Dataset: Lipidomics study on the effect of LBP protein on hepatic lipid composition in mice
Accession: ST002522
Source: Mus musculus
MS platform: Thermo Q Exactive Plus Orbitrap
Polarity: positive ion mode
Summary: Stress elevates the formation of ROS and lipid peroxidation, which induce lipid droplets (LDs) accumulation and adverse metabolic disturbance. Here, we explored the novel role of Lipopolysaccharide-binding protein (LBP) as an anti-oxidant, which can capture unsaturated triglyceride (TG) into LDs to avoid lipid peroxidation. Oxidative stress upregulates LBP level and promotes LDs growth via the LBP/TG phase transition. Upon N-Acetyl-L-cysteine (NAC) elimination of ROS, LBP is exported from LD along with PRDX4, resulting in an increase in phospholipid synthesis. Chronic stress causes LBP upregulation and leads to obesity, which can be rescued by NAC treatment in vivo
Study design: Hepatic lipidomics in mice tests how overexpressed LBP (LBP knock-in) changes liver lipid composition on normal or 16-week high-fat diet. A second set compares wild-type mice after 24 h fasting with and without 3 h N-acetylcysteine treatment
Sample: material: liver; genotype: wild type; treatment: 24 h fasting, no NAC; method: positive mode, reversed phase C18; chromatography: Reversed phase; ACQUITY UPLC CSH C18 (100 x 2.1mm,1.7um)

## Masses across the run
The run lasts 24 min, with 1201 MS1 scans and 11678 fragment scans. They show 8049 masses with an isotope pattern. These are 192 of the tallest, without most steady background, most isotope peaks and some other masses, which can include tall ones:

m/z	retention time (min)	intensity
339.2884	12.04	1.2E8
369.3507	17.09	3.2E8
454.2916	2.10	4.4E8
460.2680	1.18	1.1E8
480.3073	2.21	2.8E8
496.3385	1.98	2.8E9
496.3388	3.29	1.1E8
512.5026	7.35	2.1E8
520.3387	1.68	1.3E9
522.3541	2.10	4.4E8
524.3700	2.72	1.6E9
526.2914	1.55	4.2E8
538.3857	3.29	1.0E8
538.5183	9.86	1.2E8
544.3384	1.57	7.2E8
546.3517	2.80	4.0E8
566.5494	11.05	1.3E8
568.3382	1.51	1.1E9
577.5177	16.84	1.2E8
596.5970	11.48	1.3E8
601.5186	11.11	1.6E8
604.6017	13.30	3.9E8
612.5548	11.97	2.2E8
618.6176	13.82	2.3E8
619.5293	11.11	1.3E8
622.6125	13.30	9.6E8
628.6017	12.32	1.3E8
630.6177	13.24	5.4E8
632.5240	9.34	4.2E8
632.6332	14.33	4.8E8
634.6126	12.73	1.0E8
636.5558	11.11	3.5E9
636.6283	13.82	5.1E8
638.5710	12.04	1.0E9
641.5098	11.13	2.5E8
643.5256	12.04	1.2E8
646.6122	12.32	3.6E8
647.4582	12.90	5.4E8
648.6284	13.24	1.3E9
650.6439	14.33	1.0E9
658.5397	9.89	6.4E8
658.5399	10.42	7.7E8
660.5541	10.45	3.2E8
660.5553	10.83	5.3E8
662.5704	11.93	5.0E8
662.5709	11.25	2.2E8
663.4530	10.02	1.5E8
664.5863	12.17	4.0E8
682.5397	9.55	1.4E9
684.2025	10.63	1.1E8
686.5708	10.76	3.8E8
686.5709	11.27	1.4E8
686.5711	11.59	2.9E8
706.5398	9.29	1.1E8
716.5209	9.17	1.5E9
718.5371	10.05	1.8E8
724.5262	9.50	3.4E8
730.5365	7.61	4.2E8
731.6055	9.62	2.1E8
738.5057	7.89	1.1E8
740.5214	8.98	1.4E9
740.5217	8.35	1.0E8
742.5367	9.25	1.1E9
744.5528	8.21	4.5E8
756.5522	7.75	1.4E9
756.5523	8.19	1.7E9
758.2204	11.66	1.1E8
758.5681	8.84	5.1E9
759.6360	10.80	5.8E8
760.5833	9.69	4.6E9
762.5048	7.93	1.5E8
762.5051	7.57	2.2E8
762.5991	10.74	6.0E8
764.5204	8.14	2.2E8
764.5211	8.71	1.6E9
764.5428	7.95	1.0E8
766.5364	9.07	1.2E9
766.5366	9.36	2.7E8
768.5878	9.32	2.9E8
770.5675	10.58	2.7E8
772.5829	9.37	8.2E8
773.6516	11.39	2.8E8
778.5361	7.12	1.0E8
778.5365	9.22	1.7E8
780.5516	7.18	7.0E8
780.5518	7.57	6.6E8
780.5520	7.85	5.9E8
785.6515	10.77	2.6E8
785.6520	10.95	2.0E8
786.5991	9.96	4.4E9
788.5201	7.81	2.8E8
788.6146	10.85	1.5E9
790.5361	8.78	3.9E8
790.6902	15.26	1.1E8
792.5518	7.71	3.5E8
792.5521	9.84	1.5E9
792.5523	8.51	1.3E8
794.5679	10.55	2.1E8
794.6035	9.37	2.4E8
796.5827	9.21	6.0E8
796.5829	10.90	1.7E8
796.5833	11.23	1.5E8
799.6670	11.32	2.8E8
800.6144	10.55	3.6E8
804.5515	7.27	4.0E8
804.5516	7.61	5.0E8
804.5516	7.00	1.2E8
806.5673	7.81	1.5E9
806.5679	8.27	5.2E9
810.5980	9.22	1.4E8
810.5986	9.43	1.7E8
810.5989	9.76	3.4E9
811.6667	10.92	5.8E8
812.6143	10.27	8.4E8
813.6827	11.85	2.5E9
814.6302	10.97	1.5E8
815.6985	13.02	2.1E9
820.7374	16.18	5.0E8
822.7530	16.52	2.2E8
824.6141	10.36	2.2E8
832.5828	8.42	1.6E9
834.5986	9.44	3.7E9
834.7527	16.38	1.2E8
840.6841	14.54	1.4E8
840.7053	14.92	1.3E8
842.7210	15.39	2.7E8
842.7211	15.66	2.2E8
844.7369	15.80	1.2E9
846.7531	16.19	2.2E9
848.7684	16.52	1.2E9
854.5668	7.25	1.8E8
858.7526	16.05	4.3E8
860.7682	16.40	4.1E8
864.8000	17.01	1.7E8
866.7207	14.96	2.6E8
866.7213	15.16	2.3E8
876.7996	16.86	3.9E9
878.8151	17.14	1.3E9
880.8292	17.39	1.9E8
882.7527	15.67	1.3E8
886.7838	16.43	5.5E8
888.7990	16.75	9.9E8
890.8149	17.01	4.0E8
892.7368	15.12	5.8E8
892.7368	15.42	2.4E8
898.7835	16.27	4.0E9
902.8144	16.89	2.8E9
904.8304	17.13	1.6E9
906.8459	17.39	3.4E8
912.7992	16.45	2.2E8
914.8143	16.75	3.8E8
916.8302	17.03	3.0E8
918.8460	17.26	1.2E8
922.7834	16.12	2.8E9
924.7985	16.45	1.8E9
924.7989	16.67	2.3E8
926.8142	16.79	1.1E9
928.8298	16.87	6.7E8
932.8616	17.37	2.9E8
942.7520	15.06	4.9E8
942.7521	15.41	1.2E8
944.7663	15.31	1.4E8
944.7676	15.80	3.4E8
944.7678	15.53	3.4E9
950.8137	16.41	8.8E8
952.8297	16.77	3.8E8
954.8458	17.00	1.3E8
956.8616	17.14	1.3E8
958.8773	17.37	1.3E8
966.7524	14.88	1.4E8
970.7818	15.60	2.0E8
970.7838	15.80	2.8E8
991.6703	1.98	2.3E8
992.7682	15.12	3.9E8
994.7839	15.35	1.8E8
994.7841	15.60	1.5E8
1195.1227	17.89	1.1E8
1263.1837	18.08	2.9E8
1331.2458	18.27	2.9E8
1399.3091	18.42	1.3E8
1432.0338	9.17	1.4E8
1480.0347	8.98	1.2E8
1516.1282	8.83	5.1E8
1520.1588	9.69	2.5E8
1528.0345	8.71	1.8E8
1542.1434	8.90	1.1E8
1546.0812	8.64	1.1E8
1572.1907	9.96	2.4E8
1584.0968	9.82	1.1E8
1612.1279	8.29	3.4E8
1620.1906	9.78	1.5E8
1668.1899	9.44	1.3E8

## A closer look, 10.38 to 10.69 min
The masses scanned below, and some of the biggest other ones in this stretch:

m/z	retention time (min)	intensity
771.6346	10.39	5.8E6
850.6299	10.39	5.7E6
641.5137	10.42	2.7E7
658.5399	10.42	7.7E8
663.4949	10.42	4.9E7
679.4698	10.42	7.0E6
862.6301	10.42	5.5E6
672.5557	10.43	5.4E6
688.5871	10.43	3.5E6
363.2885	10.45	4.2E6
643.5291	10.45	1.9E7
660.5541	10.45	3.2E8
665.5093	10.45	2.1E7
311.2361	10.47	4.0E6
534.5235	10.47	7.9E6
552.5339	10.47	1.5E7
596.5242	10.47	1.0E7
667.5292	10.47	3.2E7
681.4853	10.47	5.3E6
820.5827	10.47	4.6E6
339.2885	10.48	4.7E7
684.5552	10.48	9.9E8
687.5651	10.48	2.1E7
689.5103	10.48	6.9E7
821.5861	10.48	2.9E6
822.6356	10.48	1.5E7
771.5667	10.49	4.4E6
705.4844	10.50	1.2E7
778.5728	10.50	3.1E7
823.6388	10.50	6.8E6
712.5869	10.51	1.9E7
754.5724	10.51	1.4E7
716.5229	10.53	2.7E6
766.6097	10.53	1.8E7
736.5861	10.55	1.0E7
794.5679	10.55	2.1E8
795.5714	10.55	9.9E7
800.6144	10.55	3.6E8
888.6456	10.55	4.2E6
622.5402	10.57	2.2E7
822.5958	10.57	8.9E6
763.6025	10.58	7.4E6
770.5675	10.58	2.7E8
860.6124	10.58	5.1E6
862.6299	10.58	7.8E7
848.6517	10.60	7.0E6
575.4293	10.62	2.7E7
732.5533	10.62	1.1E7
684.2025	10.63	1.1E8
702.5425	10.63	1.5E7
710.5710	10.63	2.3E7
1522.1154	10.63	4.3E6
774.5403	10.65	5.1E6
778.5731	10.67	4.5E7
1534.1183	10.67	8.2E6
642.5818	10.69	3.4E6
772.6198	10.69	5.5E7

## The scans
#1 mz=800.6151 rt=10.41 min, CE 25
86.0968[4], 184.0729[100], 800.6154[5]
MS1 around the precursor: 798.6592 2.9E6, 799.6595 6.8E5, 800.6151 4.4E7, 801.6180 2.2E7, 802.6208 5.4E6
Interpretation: Likely formula C45H86NO8P ([M+H]+, ion C45H87NO8P+). Estimated probability 0.98. Likely class: Glycerophospholipids.
Assigned peaks:
  184.0729 = C5H15NO4P+
  800.6154 = precursor

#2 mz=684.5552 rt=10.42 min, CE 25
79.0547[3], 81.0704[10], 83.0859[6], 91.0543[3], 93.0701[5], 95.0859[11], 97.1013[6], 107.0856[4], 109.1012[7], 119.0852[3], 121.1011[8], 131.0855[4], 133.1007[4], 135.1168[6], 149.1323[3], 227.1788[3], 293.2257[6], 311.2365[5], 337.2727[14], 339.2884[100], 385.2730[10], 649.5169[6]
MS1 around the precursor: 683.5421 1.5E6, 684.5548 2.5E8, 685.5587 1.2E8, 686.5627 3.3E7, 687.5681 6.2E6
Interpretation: The fragments point to diacylglycerol: DG 18:1_22:6, C43H70O5, [M+NH4]+.
Assigned peaks:
  81.0704 = C6H9+
  83.0859 = C6H11+
  93.0701 = C7H9+
  95.0859 = C7H11+
  97.1013 = C7H13+
  107.0856 = C8H11+
  109.1012 = C8H13+
  121.1011 = C9H13+
  131.0855 = C10H11+
  135.1168 = C10H15+
  293.2257 = C22H29+
  311.2365 = C22H31O+
  337.2727 = C21H37O3+
  339.2884 = C21H39O3+
  385.2730 = C25H37O3+

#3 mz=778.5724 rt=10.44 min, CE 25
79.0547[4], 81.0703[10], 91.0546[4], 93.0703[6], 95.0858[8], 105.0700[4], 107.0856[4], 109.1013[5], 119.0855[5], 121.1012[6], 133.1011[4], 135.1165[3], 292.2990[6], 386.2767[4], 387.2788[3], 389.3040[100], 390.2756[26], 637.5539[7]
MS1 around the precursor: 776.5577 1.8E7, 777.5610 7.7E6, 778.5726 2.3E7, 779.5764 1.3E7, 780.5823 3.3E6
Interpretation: Composition C45H81NO7P+; not identified further. Estimated probability 1.00. Likely class: Glycerophospholipids.
Assigned peaks:
  81.0703 = C6H9+
  93.0703 = C7H9+
  95.0858 = C7H11+
  107.0856 = C8H11+
  109.1013 = C8H13+
  119.0855 = C9H11+
  121.1012 = C9H13+
  133.1011 = C10H13+
  389.3040 = C25H41O3+
  390.2756 = C24H38O4+•

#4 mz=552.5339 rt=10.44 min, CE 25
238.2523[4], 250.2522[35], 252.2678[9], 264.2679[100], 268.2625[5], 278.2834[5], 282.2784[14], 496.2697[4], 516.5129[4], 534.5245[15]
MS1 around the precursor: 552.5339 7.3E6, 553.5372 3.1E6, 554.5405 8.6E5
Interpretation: Cer 35:1;O2, C35H69NO3, [M+H]+; ceramide by its class-specific fragments.
Assigned peaks:
  250.2522 = C17H32N+
  264.2679 = C18H34N+
  278.2834 = C19H36N+
  282.2784 = C18H36NO+
  516.5129 = C35H66NO+ (2 H2O lost)
  534.5245 = C35H68NO2+ (H2O lost)

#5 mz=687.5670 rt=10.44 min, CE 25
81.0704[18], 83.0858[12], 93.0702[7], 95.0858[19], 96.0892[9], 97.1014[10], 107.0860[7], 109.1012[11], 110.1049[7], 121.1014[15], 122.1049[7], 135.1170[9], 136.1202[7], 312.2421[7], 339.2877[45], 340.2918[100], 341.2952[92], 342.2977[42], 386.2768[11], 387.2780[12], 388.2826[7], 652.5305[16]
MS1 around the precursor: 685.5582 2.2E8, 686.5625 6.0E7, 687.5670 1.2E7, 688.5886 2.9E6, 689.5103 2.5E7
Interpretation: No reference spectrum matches. No confident formula. Precursor loses H2O + NH3 to 652.5305. Small ions: 135.1170 C10H15+, 121.1014 C9H13+, 109.1012 C8H13+, 107.0860 C8H11+, 97.1014 C7H13+, 95.0858 C7H11+, 93.0702 C7H9+, 83.0858 C6H11+, 81.0704 C6H9+.

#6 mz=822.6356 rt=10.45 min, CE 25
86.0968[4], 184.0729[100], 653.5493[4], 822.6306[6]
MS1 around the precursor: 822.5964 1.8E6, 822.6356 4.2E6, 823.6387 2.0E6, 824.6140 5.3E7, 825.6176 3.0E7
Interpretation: ether phosphatidylcholine; PC O-40:5; C48H88NO7P; [M+H]+. Only the total of carbons and double bonds is known.
Assigned peaks:
  86.0968 = C5H12N+
  184.0729 = C5H15NO4P+
  822.6306 = precursor

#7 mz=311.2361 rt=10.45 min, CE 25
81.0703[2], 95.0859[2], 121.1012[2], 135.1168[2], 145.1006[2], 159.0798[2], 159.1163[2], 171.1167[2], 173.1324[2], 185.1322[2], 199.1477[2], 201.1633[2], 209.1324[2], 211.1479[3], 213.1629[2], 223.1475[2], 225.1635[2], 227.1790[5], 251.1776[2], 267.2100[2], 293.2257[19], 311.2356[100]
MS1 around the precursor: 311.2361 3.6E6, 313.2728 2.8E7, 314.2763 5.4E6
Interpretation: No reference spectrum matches. Candidate ion formulas, none certain: C22H31O+ 0.96. If C22H31O+: fragment formulas: 293.2257 C22H29+, 267.2100 C20H27+, 227.1790 C17H23+, 225.1635 C17H21+, 211.1479 C16H19+, 209.1324 C16H17+, 201.1633 C15H21+, 199.1477 C15H19+, 185.1322 C14H17+, 173.1324 C13H17+, 171.1167 C13H15+, 159.1163 C12H15+, 159.0798 C11H11O+, 145.1006 C11H13+, 135.1168 C10H15+, 121.1012 C9H13+, 95.0859 C7H11+, 81.0703 C6H9+. Precursor loses H2O to 293.2257.

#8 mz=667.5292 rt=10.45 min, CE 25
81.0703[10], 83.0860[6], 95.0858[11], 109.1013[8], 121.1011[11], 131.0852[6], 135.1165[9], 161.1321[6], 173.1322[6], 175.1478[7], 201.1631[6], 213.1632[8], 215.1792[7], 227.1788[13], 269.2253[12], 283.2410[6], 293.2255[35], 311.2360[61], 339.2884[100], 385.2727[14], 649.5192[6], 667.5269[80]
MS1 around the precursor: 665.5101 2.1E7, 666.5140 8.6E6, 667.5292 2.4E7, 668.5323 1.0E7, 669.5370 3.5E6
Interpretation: Ion formula probably C43H71O5+.

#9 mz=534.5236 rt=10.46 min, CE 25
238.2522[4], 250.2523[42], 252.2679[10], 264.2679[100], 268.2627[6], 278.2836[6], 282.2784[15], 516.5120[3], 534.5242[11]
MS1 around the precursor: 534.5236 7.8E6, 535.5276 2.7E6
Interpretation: Appears at about the same time as scan 4, and the two masses fit one molecule, C35H69NO3, as [M+H]+ there and [M+H-H2O]+ here. Cer 35:1;O2, C35H69NO3, [M+H-H2O]+; ceramide by its class-specific fragments.
Assigned peaks:
  250.2523 = C17H32N+
  252.2679 = C17H34N+
  264.2679 = C18H34N+
  278.2836 = C19H36N+
  282.2784 = C18H36NO+
  534.5242 = precursor

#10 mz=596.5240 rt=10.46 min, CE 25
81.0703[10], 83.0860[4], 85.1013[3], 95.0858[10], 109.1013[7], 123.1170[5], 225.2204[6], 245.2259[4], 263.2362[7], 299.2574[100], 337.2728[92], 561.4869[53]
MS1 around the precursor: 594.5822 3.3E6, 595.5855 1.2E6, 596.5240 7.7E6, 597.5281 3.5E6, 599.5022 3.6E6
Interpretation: Lipid: DG 15:0_18:2 (C36H66O5, [M+NH4]+). Double-bond positions are not determined.
Assigned peaks:
  81.0703 = C6H9+
  95.0858 = C7H11+
  109.1013 = C8H13+
  123.1170 = C9H15+
  245.2259 = C18H29+
  263.2362 = C18H31O+
  299.2574 = C18H35O3+
  337.2728 = C21H37O3+
  561.4869 = C36H65O4+ (H2O + NH3 lost)

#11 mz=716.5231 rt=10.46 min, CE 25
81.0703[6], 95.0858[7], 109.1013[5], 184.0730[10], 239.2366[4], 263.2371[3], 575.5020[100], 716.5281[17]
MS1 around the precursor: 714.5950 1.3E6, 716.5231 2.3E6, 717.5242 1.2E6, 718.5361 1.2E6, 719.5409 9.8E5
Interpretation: Composition C39H75NO8P+; not identified further. Estimated probability 1.00. Likely class: Glycerophospholipids.
Assigned peaks:
  81.0703 = C6H9+
  95.0858 = C7H11+
  109.1013 = C8H13+
  184.0730 = C5H15NO4P+
  575.5020 = C37H67O4+ (C2H8NO4P lost)
  716.5281 = precursor

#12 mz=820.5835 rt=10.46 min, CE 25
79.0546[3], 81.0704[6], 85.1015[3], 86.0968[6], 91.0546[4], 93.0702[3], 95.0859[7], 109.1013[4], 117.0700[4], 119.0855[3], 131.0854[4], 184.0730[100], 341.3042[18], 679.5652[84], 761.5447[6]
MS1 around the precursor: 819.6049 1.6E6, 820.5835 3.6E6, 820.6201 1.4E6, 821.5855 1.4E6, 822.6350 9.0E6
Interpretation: Composition C47H83NO8P+; not identified further. Estimated probability 0.98. Likely class: Glycerophospholipids.
Assigned peaks:
  81.0704 = C6H9+
  86.0968 = C5H12N+
  91.0546 = C7H7+
  95.0859 = C7H11+
  109.1013 = C8H13+
  184.0730 = C5H15NO4P+
  341.3042 = C21H41O3+

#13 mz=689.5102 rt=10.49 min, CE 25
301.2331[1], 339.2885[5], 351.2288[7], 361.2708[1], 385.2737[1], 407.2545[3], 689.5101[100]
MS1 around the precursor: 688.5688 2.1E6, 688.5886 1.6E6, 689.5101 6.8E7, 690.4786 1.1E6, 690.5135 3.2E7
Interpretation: Comes out with scan 2, and together they fit one molecule, C43H70O5, as [M+NH4]+ there and [M+Na]+ here. The ion is then C43H70NaO5+.
Assigned peaks:
  351.2288 = C22H32NaO2+
  361.2708 = C21H38NaO3+
  689.5101 = precursor

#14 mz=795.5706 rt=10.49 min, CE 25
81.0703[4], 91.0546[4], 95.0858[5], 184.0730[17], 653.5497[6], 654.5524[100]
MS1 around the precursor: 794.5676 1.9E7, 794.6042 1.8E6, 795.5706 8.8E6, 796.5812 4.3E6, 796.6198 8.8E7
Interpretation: Composition C45H81NO8P+; not identified further. Estimated probability 0.95. Likely class: Glycerophospholipids. What was isolated is the M+1 isotope of that ion.

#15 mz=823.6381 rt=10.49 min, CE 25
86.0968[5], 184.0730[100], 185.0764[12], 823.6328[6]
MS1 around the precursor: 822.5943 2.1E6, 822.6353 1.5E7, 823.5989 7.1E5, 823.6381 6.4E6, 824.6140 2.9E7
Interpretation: Lipid PC O-40:5 (C48H88NO7P, [M+H]+); chains and positions are not fixed. What was isolated is the M+1 isotope of that ion. Estimated probability 0.93.

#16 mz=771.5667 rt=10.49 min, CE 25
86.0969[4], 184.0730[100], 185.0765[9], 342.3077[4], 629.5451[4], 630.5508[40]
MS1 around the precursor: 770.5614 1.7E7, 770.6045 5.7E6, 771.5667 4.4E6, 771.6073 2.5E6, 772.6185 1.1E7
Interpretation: Ion formula probably C42H80N2O8P+. Estimated probability 0.79.
Assigned peaks:
  184.0730 = C5H15NO4P+

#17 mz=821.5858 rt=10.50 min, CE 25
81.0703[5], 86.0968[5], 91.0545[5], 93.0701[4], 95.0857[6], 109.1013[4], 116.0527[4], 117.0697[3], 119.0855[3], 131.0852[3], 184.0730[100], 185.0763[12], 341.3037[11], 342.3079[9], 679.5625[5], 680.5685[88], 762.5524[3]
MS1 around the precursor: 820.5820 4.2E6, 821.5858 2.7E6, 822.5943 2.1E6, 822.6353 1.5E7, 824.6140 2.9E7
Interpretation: Composition C47H83NO8P+; not identified further. Estimated probability 0.96. Likely class: Glycerophospholipids. What was isolated is the M+1 isotope of that ion.

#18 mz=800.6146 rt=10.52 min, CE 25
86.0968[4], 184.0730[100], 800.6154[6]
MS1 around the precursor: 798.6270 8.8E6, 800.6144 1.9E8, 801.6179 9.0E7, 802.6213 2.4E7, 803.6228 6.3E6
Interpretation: Likely formula C45H86NO8P ([M+H]+, ion C45H87NO8P+). Estimated probability 0.98. Likely class: Glycerophospholipids.
Assigned peaks:
  184.0730 = C5H15NO4P+
  800.6154 = precursor

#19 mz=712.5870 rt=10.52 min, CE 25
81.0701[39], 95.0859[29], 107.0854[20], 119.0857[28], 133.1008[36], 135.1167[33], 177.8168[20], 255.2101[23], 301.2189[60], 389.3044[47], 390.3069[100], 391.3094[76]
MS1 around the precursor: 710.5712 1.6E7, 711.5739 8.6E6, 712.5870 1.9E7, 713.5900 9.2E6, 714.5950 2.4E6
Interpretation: Ion formula probably C45H78NO5+. Estimated probability 0.78.
Assigned peaks:
  81.0701 = C6H9+
  95.0859 = C7H11+
  107.0854 = C8H11+
  119.0857 = C9H11+
  133.1008 = C10H13+
  135.1167 = C10H15+
  255.2101 = C19H27+
  389.3044 = C25H41O3+
  391.3094 = C24H41NO3+•

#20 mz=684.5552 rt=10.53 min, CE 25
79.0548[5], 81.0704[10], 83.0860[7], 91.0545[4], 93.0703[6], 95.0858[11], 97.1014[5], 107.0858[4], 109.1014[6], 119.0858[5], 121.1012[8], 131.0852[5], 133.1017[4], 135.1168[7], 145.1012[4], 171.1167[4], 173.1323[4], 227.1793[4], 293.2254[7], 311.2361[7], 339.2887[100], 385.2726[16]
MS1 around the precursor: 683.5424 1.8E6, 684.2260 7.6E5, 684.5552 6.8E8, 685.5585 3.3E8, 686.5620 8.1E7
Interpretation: Lipid: DG 18:1_22:6 (C43H70O5, [M+NH4]+). Double-bond positions are not determined.
Assigned peaks:
  79.0548 = C6H7+
  81.0704 = C6H9+
  83.0860 = C6H11+
  93.0703 = C7H9+
  95.0858 = C7H11+
  97.1014 = C7H13+
  107.0858 = C8H11+
  109.1014 = C8H13+
  119.0858 = C9H11+
  121.1012 = C9H13+
  131.0852 = C10H11+
  133.1017 = C10H13+
  135.1168 = C10H15+
  173.1323 = C13H17+
  227.1793 = C17H23+
  311.2361 = C22H31O+
  339.2887 = C21H39O3+

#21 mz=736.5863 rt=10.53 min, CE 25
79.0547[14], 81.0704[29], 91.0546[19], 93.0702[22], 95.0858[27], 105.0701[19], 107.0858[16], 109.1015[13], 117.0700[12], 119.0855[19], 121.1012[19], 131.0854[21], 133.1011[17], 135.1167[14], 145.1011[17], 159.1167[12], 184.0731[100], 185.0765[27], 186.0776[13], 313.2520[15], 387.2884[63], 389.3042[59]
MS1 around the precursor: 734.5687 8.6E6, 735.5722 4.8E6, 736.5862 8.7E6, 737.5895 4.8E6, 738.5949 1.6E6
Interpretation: Level 3: DG 22:4_22:5 | C47H74O5 | [M+NH4]+. Double-bond positions are not determined.
Assigned peaks:
  79.0547 = C6H7+
  81.0704 = C6H9+
  91.0546 = C7H7+
  93.0702 = C7H9+
  95.0858 = C7H11+
  105.0701 = C8H9+
  107.0858 = C8H11+
  109.1015 = C8H13+
  117.0700 = C9H9+
  119.0855 = C9H11+
  121.1012 = C9H13+
  131.0854 = C10H11+
  133.1011 = C10H13+
  135.1167 = C10H15+
  145.1011 = C11H13+
  159.1167 = C12H15+
  313.2520 = C22H33O+
  387.2884 = C25H39O3+
  389.3042 = C25H41O3+

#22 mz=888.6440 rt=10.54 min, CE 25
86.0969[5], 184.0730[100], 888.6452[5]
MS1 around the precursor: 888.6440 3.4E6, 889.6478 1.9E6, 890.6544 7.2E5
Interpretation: Lipid PC 44:7 (C52H90NO8P, [M+H]+); chains and positions are not fixed. Estimated probability 1.00.
Assigned peaks:
  86.0969 = C5H12N+
  184.0730 = C5H15NO4P+
  888.6452 = precursor

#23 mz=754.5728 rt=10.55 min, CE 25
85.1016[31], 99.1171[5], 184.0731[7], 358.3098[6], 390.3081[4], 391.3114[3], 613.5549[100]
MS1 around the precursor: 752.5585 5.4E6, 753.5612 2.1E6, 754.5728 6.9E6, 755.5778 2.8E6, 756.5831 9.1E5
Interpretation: Composition C43H81NO7P+; not identified further. Estimated probability 0.99. Likely class: Glycerophospholipids.
Assigned peaks:
  85.1016 = C6H13+
  99.1171 = C7H15+
  184.0731 = C5H15NO4P+
  358.3098 = C24H40NO+
  613.5549 = C41H73O3+ (C2H8NO4P lost)

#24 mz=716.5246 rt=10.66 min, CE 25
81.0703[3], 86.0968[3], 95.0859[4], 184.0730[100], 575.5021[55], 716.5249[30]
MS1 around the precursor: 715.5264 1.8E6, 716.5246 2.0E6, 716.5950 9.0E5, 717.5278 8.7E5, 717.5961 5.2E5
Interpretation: Composition C39H75NO8P+; not identified further. Estimated probability 1.00. Likely class: Glycerophospholipids.
Assigned peaks:
  184.0730 = C5H15NO4P+
  575.5021 = C37H67O4+ (C2H8NO4P lost)
  716.5249 = precursor

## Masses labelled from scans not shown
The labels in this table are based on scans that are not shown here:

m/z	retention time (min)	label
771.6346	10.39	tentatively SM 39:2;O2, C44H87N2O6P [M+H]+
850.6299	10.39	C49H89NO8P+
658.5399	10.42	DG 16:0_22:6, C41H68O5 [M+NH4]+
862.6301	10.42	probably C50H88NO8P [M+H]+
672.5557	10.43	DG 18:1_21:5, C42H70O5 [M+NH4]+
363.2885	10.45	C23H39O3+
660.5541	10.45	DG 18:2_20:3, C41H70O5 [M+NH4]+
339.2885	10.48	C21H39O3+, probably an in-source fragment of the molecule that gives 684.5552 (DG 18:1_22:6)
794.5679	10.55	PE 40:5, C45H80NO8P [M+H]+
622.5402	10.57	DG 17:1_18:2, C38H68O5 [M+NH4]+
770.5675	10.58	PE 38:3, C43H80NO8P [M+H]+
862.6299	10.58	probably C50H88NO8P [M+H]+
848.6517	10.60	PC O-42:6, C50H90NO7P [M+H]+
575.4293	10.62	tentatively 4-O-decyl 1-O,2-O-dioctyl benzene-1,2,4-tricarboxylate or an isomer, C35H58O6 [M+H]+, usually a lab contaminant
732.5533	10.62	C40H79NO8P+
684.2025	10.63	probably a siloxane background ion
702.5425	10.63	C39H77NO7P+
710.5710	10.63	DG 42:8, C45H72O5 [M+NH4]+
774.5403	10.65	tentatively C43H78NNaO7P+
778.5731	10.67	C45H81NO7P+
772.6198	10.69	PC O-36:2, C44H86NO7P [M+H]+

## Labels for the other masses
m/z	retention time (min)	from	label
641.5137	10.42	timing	probably [M+H]+ of the molecule that gives 658.5399 (DG 16:0_22:6)
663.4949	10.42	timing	probably [M+Na]+ of the molecule that gives 658.5399 (DG 16:0_22:6)
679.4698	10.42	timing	probably [M+K]+ of the molecule that gives 658.5399 (DG 16:0_22:6)
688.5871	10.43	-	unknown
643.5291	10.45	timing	probably [M+H]+ of the molecule that gives 660.5541 (DG 18:2_20:3)
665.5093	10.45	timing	probably [M+Na]+ of the molecule that gives 660.5541 (DG 18:2_20:3)
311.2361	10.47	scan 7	unknown
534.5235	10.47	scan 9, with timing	probably [M+H-H2O]+ of the molecule that gives 552.5339 (Cer 35:1;O2)
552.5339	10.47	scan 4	Cer 35:1;O2, C35H69NO3 [M+H]+
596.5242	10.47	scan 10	DG 15:0_18:2, C36H66O5 [M+NH4]+
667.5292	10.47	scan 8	tentatively C43H71O5+
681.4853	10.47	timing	probably [M+K]+ of the molecule that gives 660.5541 (DG 18:2_20:3)
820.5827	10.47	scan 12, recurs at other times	C47H83NO8P+ (perhaps background, or a peak's tail)
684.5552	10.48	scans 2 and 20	DG 18:1_22:6, C43H70O5 [M+NH4]+
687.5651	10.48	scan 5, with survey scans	probably an isotope peak of 684.5552
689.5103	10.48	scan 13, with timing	probably [M+Na]+ of the molecule that gives 684.5552 (DG 18:1_22:6)
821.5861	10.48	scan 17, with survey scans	probably an isotope peak of 820.5827
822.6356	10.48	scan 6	PC O-40:5, C48H88NO7P [M+H]+
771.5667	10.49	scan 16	tentatively C42H80N2O8P+
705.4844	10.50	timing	probably [M+K]+ of the molecule that gives 684.5552 (DG 18:1_22:6)
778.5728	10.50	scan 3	C45H81NO7P+
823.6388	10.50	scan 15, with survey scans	probably an isotope peak of 822.6356
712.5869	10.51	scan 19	tentatively C45H78NO5+
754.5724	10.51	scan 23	C43H81NO7P+
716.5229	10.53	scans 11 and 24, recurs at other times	C39H75NO8P+ (perhaps background, or a peak's tail)
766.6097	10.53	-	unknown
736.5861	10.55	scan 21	DG 22:4_22:5, C47H74O5 [M+NH4]+
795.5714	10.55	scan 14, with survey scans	probably an isotope peak of 794.5679
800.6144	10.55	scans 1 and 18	probably C45H86NO8P [M+H]+
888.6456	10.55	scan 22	PC 44:7, C52H90NO8P [M+H]+
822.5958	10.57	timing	probably [M+Na]+ of the molecule that gives 800.6144 (C45H86NO8P)
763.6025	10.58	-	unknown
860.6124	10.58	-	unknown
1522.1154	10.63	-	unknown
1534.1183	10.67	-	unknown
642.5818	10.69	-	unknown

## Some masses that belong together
- At 10.42 min, 4 masses probably come from one molecule, DG 16:0_22:6 (C41H68O5): 658.5399 [M+NH4]+, 641.5137 [M+H]+, 663.4949 [M+Na]+ and 679.4698 [M+K]+.
- At 10.45 min, 4 masses probably come from one molecule, DG 18:2_20:3 (C41H70O5): 660.5541 [M+NH4]+, 643.5291 [M+H]+, 665.5093 [M+Na]+ and 681.4853 [M+K]+.
- At 10.47 min, 2 masses probably come from one molecule, Cer 35:1;O2 (C35H69NO3): 552.5339 [M+H]+ and 534.5235 [M+H-H2O]+.
- At 10.48 min, 4 masses probably come from one molecule, DG 18:1_22:6 (C43H70O5): 684.5552 [M+NH4]+, 689.5103 [M+Na]+, 705.4844 [M+K]+ and 339.2885 fragment.
- At 10.55 min, 2 masses probably come from one molecule, C45H86NO8P: 800.6144 [M+H]+ and 822.5958 [M+Na]+.